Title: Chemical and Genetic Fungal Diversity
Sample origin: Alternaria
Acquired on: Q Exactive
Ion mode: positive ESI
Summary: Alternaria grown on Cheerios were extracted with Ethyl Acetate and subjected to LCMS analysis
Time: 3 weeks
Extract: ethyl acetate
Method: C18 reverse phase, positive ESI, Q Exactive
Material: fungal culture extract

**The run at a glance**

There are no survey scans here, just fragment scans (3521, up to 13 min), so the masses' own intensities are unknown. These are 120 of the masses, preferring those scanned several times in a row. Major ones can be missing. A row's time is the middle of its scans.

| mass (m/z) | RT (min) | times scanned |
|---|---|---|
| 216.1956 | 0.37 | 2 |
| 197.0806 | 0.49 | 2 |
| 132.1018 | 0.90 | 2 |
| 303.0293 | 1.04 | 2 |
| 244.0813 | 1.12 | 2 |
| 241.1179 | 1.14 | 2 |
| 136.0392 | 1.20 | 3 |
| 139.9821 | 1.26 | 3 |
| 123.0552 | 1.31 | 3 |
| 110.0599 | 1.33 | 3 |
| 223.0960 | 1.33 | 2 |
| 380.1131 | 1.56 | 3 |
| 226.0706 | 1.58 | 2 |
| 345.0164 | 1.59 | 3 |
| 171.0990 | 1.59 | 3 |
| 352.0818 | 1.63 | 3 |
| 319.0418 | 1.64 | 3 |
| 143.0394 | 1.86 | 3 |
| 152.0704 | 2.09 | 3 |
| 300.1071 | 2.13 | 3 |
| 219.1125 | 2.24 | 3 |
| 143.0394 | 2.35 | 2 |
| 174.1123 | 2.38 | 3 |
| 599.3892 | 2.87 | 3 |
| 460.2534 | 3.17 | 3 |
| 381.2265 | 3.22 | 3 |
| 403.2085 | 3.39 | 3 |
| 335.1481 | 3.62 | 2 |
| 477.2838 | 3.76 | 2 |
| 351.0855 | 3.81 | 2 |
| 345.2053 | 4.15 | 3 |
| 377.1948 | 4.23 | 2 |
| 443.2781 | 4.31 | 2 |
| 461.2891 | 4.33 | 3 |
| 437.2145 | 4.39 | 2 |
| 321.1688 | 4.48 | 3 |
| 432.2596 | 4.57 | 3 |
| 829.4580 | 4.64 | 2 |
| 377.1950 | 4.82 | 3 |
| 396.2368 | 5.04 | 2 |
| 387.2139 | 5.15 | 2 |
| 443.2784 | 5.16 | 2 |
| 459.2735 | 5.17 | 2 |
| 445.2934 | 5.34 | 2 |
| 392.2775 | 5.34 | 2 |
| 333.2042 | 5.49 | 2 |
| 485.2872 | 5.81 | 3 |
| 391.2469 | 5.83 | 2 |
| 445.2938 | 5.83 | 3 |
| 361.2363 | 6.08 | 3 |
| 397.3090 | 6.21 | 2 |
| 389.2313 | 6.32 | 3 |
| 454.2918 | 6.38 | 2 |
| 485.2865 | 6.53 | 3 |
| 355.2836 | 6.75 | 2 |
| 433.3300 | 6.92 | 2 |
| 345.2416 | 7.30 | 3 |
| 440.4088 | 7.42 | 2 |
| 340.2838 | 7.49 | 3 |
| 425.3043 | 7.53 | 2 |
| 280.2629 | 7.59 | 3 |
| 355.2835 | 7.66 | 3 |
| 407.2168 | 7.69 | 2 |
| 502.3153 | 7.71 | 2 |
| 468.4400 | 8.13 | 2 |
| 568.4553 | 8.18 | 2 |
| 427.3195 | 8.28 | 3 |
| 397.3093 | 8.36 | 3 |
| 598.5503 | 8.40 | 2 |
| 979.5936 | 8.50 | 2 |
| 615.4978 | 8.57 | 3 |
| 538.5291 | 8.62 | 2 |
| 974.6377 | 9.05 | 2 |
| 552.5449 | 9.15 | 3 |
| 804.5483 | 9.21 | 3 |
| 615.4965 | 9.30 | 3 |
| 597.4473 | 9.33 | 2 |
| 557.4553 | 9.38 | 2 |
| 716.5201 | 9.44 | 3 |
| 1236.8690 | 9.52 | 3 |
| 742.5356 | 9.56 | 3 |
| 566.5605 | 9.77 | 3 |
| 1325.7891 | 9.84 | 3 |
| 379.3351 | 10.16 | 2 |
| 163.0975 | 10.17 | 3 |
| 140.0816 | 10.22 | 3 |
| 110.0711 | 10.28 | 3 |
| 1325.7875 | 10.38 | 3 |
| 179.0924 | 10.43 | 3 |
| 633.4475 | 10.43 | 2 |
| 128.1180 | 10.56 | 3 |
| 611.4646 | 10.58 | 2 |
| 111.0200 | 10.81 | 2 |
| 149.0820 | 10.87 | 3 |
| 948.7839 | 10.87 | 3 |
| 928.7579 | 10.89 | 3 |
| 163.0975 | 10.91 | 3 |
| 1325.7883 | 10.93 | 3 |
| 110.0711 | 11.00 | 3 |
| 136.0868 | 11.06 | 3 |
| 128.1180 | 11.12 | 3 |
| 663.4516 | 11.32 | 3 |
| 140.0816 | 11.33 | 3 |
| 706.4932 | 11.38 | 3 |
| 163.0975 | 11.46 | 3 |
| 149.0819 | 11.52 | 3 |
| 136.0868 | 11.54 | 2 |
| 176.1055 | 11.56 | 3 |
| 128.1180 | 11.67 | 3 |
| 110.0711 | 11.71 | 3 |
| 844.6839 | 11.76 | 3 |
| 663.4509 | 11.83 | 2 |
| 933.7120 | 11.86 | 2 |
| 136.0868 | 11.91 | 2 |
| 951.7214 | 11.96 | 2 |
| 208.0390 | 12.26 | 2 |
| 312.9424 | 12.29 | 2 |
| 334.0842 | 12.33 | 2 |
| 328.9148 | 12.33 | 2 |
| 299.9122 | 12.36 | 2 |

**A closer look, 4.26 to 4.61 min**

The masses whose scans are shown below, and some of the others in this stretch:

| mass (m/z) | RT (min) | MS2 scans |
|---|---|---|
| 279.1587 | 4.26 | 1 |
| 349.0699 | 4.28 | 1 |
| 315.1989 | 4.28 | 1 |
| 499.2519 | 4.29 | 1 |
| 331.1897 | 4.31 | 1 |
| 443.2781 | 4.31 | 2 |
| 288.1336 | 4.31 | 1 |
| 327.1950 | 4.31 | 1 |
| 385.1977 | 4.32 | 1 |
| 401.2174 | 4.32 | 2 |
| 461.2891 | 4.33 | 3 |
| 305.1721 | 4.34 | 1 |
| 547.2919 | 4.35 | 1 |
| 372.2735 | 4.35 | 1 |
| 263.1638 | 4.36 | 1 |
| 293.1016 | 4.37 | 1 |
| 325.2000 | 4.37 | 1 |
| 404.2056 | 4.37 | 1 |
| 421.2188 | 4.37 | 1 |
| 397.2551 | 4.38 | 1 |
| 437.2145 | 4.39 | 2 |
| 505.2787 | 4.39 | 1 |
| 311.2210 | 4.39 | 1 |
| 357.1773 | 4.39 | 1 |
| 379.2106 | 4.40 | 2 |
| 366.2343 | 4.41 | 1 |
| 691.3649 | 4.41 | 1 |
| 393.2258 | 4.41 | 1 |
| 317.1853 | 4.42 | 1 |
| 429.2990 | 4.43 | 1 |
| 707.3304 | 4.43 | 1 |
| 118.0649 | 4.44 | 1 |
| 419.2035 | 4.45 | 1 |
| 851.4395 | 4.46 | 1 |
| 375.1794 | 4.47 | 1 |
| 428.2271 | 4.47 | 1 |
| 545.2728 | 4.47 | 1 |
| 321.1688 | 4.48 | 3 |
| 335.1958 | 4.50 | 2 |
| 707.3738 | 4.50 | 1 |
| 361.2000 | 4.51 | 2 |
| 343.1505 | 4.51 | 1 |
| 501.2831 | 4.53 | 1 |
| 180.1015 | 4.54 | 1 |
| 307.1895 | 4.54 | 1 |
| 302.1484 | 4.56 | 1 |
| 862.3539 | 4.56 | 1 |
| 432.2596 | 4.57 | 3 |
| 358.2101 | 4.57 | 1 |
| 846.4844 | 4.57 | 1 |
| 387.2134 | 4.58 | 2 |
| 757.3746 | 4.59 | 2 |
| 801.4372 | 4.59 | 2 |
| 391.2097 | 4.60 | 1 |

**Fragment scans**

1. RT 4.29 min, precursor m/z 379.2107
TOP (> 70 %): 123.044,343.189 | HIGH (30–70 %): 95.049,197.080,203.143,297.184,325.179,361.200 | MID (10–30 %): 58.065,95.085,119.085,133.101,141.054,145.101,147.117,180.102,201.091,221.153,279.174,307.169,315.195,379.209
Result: The ion is C21H31O6+. Confidence 1.00.
Annotated peaks: 379.209 = precursor; 361.200 = C21H29O5+ (H2O lost); 343.189 = C21H27O4+ (2 H2O lost); 325.179 = C21H25O3+ (3 H2O lost); 315.195 = C20H27O3+ (CH2O2 + H2O lost); 307.169 = C21H23O2+; 297.184 = C20H25O2+; 279.174 = C20H23O+; 221.153 = C14H21O2+; 203.143 = C14H19O+; 201.091 = C13H13O2+; 197.080 = C10H13O4+; 147.117 = C11H15+; 145.101 = C11H13+; 141.054 = C7H9O3+; 133.101 = C10H13+; 123.044 = C7H7O2+; 119.085 = C9H11+; 95.085 = C7H11+; 95.049 = C6H7O+

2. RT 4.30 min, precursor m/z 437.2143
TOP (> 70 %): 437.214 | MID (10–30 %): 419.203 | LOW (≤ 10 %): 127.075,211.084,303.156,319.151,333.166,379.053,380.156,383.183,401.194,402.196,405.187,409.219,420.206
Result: Likely Tentoxin, CC(C)CC1NC(=O)C(C)N(C)C(=O)CNC(=O)C(=Cc2ccccc2)N(C)C1=O or a close isomer (C22H30N4O4, [M+Na]+). This scan alone may not settle the call. Confidence 0.74.
Annotated peaks: 437.214 = precursor; 419.203 = C22H28N4NaO3+ (H2O lost); 409.219 = C21H30N4NaO3+ (CO lost); 380.156 = C19H23N3NaO4+ (C3H7N lost); 333.166 = C15H24N3NaO4+•; 319.151 = C14H22N3NaO4+•; 303.156 = C16H24NaO4+; 211.084 = C11H12N2NaO+; 127.075 = C7H11O2+

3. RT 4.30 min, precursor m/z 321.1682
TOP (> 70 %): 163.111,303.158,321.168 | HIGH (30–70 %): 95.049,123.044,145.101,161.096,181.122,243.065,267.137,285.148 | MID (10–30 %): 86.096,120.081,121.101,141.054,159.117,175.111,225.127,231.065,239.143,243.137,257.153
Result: Losses from the precursor: H2O to 303.158, 2 H2O to 285.148, 3 H2O to 267.137, CH2O2 + H2O to 257.153. Fragments with one fitting formula: 163.111 C11H15O+, 159.117 C12H15+, 145.101 C11H13+, 141.054 C7H9O3+, 123.044 C7H7O2+, 120.081 C8H10N+, 95.049 C6H7O+, 86.096 C5H12N+. Possible markers: 120.081 (phenylalanine immonium), 86.096 (leucine or isoleucine immonium).

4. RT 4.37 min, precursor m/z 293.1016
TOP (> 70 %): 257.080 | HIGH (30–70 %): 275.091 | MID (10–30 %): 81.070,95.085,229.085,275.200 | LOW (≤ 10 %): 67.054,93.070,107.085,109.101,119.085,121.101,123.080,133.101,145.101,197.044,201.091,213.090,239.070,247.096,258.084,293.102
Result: [M+H]+ of C15H16O6; a weak lead is Altenuene, COc1cc(O)c2c(c1)C1=CC(O)C(O)CC1(C)OC2=O or something close to it. Confidence 0.65.
Possible structures for C15H16O6 [M+H]+ (probability): 0.36 Altenuene, COc1cc(O)c2c(c1)C1=CC(O)C(O)CC1(C)OC2=O; 0.64 none of these
Annotated peaks: 293.102 = precursor; 275.091 = C15H15O5+ (H2O lost); 257.080 = C15H13O4+ (2 H2O lost); 247.096 = C14H15O4+ (CH2O2 lost); 239.070 = C15H11O3+ (3 H2O lost); 229.085 = C14H13O3+ (CH2O2 + H2O lost); 213.090 = C14H13O2+ (CH4O4 lost); 201.091 = C13H13O2+ (C2H4O4 lost); 197.044 = C9H9O5+ (C6H8O lost); 145.101 = C11H13+; 133.101 = C10H13+; 123.080 = C8H11O+; 119.085 = C9H11+; 109.101 = C8H13+; 107.085 = C8H11+; 95.085 = C7H11+; 93.070 = C7H9+; 81.070 = C6H9+; 67.054 = C5H7+

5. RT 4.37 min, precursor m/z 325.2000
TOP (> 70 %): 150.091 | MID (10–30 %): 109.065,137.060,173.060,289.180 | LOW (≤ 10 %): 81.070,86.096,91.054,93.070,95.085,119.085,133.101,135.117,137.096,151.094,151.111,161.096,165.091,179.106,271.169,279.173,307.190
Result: Tentative composition C18H29O5+. Some main peaks are unassigned, so the spectrum may be mixed.

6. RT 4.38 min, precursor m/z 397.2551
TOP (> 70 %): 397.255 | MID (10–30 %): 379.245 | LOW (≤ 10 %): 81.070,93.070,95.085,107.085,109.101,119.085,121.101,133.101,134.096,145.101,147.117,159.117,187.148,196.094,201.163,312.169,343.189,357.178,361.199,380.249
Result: Tentative composition C20H38NaO6+. Confidence 0.51.
Annotated peaks: 397.255 = precursor; 379.245 = C20H36NaO5+ (H2O lost); 201.163 = C15H21+; 187.148 = C14H19+; 159.117 = C12H15+; 147.117 = C11H15+; 145.101 = C11H13+; 133.101 = C10H13+; 119.085 = C9H11+; 109.101 = C8H13+; 107.085 = C8H11+; 95.085 = C7H11+; 93.070 = C7H9+; 81.070 = C6H9+

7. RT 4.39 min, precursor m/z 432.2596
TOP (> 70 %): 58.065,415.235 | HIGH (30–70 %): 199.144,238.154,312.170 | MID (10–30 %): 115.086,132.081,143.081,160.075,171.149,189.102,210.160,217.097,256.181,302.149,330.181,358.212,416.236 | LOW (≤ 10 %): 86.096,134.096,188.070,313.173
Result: [M+NH4]+ of C22H30N4O4; a weak lead is Tentoxin, CC(C)CC1NC(=O)C(C)N(C)C(=O)CNC(=O)C(=Cc2ccccc2)N(C)C1=O or something close to it. Confidence 0.64.
Annotated peaks: 358.212 = C20H28N3O3+ (C2H6N2O lost); 330.181 = C18H24N3O3+; 312.170 = C18H22N3O2+; 302.149 = C16H20N3O3+; 256.181 = C16H22N3+; 238.154 = C12H20N3O2+; 217.097 = C12H13N2O2+; 210.160 = C11H20N3O+; 199.144 = C10H19N2O2+; 189.102 = C11H13N2O+; 188.070 = C11H10NO2+; 171.149 = C9H19N2O+; 160.075 = C10H10NO+; 143.081 = C6H11N2O2+; 134.096 = C9H12N+; 132.081 = C9H10N+; 115.086 = C5H11N2O+; 86.096 = C5H12N+; 58.065 = C3H8N+

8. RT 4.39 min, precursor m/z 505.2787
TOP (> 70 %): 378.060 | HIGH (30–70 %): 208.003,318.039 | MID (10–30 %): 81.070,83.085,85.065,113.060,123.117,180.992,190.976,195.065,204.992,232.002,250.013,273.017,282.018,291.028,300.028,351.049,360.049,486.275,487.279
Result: The ion is C28H41O8+. This scan alone may not settle the call.

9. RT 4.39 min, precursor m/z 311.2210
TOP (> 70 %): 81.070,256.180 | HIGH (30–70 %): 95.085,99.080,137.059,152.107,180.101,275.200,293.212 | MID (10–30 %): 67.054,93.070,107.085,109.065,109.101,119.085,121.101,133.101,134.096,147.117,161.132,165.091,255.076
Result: Losses from the precursor: 2 H2O to 275.200. Fragments with one fitting formula: 161.132 C12H17+, 147.117 C11H15+, 134.096 C9H12N+, 133.101 C10H13+, 119.085 C9H11+, 109.101 C8H13+, 109.065 C7H9O+, 107.085 C8H11+, 99.080 C6H11O+, 95.085 C7H11+, 93.070 C7H9+, 81.070 C6H9+, 67.054 C5H7+.

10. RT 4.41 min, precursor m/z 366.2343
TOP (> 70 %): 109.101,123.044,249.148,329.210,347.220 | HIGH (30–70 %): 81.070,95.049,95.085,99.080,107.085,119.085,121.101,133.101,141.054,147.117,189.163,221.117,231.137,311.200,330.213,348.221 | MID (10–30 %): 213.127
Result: Ion C21H33O5+, likely [M+H]+ of C21H32O5; structure open. What was isolated is the M+1 isotope of that ion. Confidence 0.74.

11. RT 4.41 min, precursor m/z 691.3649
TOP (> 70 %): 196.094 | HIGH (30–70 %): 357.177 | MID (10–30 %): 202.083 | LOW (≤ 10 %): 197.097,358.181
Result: Tentative composition C36H52N4NaO8+. Confidence 0.67.
Annotated peaks: 202.083 = C10H13NNaO2+; 196.094 = C8H15NNaO3+

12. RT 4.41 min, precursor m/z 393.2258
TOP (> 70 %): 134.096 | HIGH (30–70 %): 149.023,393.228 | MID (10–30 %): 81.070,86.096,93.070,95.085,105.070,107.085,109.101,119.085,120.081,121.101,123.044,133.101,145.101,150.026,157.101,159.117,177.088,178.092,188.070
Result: Fragments with one fitting formula: 159.117 C12H15+, 157.101 C12H13+, 145.101 C11H13+, 134.096 C9H12N+, 133.101 C10H13+, 123.044 C7H7O2+, 120.081 C8H10N+, 119.085 C9H11+, 109.101 C8H13+, 107.085 C8H11+, 105.070 C8H9+, 95.085 C7H11+, 93.070 C7H9+, 86.096 C5H12N+, 81.070 C6H9+. Possible markers: 120.081 (phenylalanine immonium), 86.096 (leucine or isoleucine immonium).

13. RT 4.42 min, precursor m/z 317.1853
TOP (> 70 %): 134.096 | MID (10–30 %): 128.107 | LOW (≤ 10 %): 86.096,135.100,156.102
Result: Tentative composition C18H25N2O3+. Confidence 0.89. Likely class: Carboxylic acids and derivatives.
Possible structures for C18H26N2O4 [M+H-H2O]+ (probability): 0.34 Simplicilliumtide H, CCC(C)C(NC(C)=O)C(=O)N(C)C(Cc1ccccc1)C(=O)O; 0.06 CC(=O)NC(CC(C)C)C(=O)N(C)C(Cc1ccccc1)C(=O)O (in silico); 0.60 none of these
Annotated peaks: 134.096 = C9H12N+; 128.107 = C7H14NO+; 86.096 = C5H12N+

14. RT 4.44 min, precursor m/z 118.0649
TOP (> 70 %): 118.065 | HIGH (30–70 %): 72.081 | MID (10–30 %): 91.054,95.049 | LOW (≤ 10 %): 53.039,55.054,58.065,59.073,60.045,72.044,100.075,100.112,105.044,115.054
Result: Tentative composition C8H8N+.

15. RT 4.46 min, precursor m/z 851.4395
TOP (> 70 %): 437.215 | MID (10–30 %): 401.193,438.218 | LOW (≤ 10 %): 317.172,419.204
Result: Comes out with scan 2, and the two masses fit one molecule, C22H30N4O4, as [M+Na]+ there and [2M+Na]+ here. [2M+Na]+ of C22H30N4O4; a weak lead is Tentoxin, CC(C)CC1NC(=O)C(C)N(C)C(=O)CNC(=O)C(=Cc2ccccc2)N(C)C1=O or something close to it. Another ion of the same compound would help confirm this. Confidence 0.51.

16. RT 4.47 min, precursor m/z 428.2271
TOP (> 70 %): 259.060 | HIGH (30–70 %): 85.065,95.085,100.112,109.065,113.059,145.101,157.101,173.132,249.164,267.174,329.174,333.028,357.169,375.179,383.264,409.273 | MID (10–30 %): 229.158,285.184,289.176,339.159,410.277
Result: The ion is C21H34NO8+. Confidence 0.91.
Annotated peaks: 375.179 = C21H27O6+ (2 H2O + NH3 lost); 357.169 = C21H25O5+; 339.159 = C21H23O4+; 329.174 = C20H25O4+; 285.184 = C19H25O2+; 267.174 = C19H23O+; 249.164 = C19H21+; 229.158 = C16H21O+; 173.132 = C13H17+; 157.101 = C12H13+; 145.101 = C11H13+; 113.059 = C6H9O2+; 109.065 = C7H9O+; 95.085 = C7H11+; 85.065 = C5H9O+

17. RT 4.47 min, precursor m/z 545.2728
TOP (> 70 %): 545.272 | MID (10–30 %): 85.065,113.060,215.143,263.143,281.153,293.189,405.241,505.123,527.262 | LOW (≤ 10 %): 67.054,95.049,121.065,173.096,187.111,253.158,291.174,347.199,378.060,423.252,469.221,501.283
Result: Losses from the precursor: H2O to 527.262, CO2 to 501.283. Fragments with one fitting formula: 121.065 C8H9O+, 113.060 C6H9O2+, 95.049 C6H7O+, 85.065 C5H9O+, 67.054 C5H7+.

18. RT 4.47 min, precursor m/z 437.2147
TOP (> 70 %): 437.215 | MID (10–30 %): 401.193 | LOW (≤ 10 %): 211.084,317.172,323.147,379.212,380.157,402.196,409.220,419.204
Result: Likely Tentoxin, CC(C)CC1NC(=O)C(C)N(C)C(=O)CNC(=O)C(=Cc2ccccc2)N(C)C1=O or a close isomer (C22H30N4O4, [M+Na]+). This scan alone may not settle the call. Confidence 0.75.
Annotated peaks: 437.215 = precursor; 419.204 = C22H28N4NaO3+ (H2O lost); 409.220 = C21H30N4NaO3+ (CO lost); 380.157 = C19H23N3NaO4+ (C3H7N lost); 379.212 = C22H27N4O2+; 323.147 = C16H20N4NaO2+; 317.172 = C17H26NaO4+; 211.084 = C11H12N2NaO+

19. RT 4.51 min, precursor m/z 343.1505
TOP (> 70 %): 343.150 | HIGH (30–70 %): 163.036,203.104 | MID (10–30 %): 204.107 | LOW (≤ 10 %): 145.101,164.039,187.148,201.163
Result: Ion C18H24NaO5+, likely [M+Na]+ of C18H24O5; structure open. Confidence 0.81.
Annotated peaks: 343.150 = precursor; 203.104 = C11H16NaO2+; 187.148 = C14H19+; 163.036 = C7H8NaO3+

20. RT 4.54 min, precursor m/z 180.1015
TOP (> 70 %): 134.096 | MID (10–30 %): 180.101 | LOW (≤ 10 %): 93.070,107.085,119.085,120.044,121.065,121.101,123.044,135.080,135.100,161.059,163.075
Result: [M+H]+ of C10H13NO2; best candidate, uncertain: N-Methylphenylalanine, CNC(Cc1ccccc1)C(=O)O. Confidence 0.62. Likely class: Carboxylic acids and derivatives.
Possible structures for C10H13NO2 [M+H]+ (probability): 0.62 N-Methylphenylalanine, CNC(Cc1ccccc1)C(=O)O; 0.38 none of these
Annotated peaks: 180.101 = precursor; 163.075 = C10H11O2+ (NH3 lost); 135.080 = C9H11O+ (CH3NO lost); 134.096 = C9H12N+ (CH2O2 lost); 121.065 = C8H9O+ (C2H5NO lost); 120.044 = C7H6NO+ (C3H8O lost); 93.070 = C7H9+ (C3H5NO2 lost)

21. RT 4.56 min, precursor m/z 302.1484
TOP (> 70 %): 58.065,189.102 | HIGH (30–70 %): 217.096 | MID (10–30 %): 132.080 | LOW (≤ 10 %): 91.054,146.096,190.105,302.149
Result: Ion C16H20N3O3+, likely [M+H]+ of C16H19N3O3; structure open. Confidence 0.74.
Possible structures for C16H19N3O3 [M+H]+ (probability): 0.15 CC1C(=O)N(C)C(=Cc2ccccc2)C(=O)NCC(=O)N1C (in silico); 0.85 none of these
Annotated peaks: 302.149 = precursor; 217.096 = C12H13N2O2+ (C4H7NO lost); 189.102 = C11H13N2O+; 146.096 = C10H12N+; 132.080 = C9H10N+; 58.065 = C3H8N+

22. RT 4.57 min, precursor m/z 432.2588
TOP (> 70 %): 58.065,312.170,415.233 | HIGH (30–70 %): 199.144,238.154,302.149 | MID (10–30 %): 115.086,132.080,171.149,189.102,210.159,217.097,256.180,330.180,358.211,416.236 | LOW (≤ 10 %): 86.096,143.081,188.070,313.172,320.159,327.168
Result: [M+NH4]+ of C22H30N4O4; a weak lead is Tentoxin, CC(C)CC1NC(=O)C(C)N(C)C(=O)CNC(=O)C(=Cc2ccccc2)N(C)C1=O or something close to it. Confidence 0.65.
Annotated peaks: 415.233 = C22H31N4O4+ (NH3 lost); 358.211 = C20H28N3O3+ (C2H6N2O lost); 330.180 = C18H24N3O3+; 320.159 = C16H22N3O4+; 312.170 = C18H22N3O2+; 302.149 = C16H20N3O3+; 256.180 = C16H22N3+; 238.154 = C12H20N3O2+; 217.097 = C12H13N2O2+; 210.159 = C11H20N3O+; 199.144 = C10H19N2O2+; 189.102 = C11H13N2O+; 188.070 = C11H10NO2+; 171.149 = C9H19N2O+; 143.081 = C6H11N2O2+; 132.080 = C9H10N+; 115.086 = C5H11N2O+; 86.096 = C5H12N+; 58.065 = C3H8N+

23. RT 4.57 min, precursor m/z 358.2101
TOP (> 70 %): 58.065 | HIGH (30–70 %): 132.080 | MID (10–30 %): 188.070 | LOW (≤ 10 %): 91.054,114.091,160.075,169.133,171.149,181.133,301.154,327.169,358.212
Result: Tentative composition C20H28N3O3+. Confidence 0.79.
Annotated peaks: 358.212 = precursor; 327.169 = C19H23N2O3+ (CH5N lost); 301.154 = C17H21N2O3+ (C3H7N lost); 188.070 = C11H10NO2+; 181.133 = C10H17N2O+; 171.149 = C9H19N2O+; 169.133 = C9H17N2O+; 160.075 = C10H10NO+; 132.080 = C9H10N+; 114.091 = C6H12NO+; 91.054 = C7H7+; 58.065 = C3H8N+

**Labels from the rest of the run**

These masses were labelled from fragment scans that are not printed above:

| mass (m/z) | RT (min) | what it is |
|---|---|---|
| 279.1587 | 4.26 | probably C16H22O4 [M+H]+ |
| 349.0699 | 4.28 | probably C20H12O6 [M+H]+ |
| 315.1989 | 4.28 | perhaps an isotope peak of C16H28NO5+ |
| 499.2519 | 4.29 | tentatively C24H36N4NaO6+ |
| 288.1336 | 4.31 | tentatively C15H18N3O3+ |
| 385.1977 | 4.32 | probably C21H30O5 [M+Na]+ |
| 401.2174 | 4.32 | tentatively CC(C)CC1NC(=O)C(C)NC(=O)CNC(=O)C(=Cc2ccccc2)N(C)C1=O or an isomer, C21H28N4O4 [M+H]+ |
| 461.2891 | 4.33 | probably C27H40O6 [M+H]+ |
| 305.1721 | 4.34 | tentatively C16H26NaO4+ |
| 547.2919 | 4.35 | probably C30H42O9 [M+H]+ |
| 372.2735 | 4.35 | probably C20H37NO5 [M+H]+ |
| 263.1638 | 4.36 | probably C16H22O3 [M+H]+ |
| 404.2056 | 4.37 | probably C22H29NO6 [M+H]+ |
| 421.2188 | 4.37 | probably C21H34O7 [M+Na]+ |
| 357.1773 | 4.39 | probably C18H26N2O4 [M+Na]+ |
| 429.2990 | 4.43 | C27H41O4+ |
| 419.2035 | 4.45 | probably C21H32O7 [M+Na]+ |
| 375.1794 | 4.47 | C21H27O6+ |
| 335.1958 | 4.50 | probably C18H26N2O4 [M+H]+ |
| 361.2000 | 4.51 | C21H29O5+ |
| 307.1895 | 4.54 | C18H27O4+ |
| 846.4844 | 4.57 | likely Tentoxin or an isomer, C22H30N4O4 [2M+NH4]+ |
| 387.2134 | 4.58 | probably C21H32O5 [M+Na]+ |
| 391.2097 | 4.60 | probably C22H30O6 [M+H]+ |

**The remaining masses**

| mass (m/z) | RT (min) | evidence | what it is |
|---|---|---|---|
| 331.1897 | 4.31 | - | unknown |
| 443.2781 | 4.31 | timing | probably [M+H-H2O]+ of the molecule that gives 461.2891 (C27H40O6) |
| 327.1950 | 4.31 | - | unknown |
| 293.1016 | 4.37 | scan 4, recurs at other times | tentatively Altenuene or an isomer, C15H16O6 [M+H]+ (perhaps background, or a peak's tail) |
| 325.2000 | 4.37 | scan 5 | tentatively C18H29O5+ (the spectrum may be mixed) |
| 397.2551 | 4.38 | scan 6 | tentatively C20H38NaO6+ |
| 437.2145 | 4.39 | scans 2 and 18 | likely Tentoxin or an isomer, C22H30N4O4 [M+Na]+ |
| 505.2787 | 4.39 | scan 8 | probably C28H41O8+ |
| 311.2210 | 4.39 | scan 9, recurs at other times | unknown (perhaps background, or a peak's tail) |
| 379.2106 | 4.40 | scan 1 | C21H31O6+ |
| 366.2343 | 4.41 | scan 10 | perhaps an isotope peak of C21H33O5+ |
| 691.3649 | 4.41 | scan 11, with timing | probably [2M+Na]+ of the molecule that gives 357.1773 (C18H26N2O4) |
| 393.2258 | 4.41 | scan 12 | unknown |
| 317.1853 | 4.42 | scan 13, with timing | probably [M+H-H2O]+ of the molecule that gives 335.1958 (C18H26N2O4) |
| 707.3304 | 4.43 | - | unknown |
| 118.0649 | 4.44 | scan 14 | tentatively C8H8N+ |
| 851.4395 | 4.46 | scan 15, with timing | probably [2M+Na]+ of the molecule that gives 437.2145 (likely Tentoxin or an isomer) |
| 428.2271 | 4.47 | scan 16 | C21H34NO8+ |
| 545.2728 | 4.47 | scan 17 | unknown |
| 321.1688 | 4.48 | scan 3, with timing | probably [M+H]+ of the molecule that gives 343.1505 (C18H24O5) |
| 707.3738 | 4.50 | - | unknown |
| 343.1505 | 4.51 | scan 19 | probably C18H24O5 [M+Na]+ |
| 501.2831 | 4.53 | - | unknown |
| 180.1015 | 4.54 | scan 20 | tentatively N-Methylphenylalanine, C10H13NO2 [M+H]+ |
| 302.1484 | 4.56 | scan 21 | probably C16H19N3O3 [M+H]+ |
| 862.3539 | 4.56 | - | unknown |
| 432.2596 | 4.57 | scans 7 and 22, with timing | probably [M+NH4]+ of the molecule that gives 846.4844 (likely Tentoxin or an isomer) |
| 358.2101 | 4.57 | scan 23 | tentatively C20H28N3O3+ |
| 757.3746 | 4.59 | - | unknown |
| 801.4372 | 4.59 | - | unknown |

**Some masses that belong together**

- At 4.33 min, 2 masses probably come from one molecule, C27H40O6: 461.2891 [M+H]+ and 443.2781 [M+H-H2O]+.
- At 4.39 min, 2 masses probably come from one molecule, likely Tentoxin or an isomer (C22H30N4O4): 437.2145 [M+Na]+ and 851.4395 [2M+Na]+.
- At 4.39 min, 2 masses probably come from one molecule, C18H26N2O4: 357.1773 [M+Na]+ and 691.3649 [2M+Na]+.
- At 4.50 min, 2 masses probably come from one molecule, C18H26N2O4: 335.1958 [M+H]+ and 317.1853 [M+H-H2O]+.
- At 4.51 min, 2 masses probably come from one molecule, C18H24O5: 343.1505 [M+Na]+ and 321.1688 [M+H]+.
- At 4.57 min, 2 masses probably come from one molecule, likely Tentoxin or an isomer (C22H30N4O4): 846.4844 [2M+NH4]+ and 432.2596 [M+NH4]+.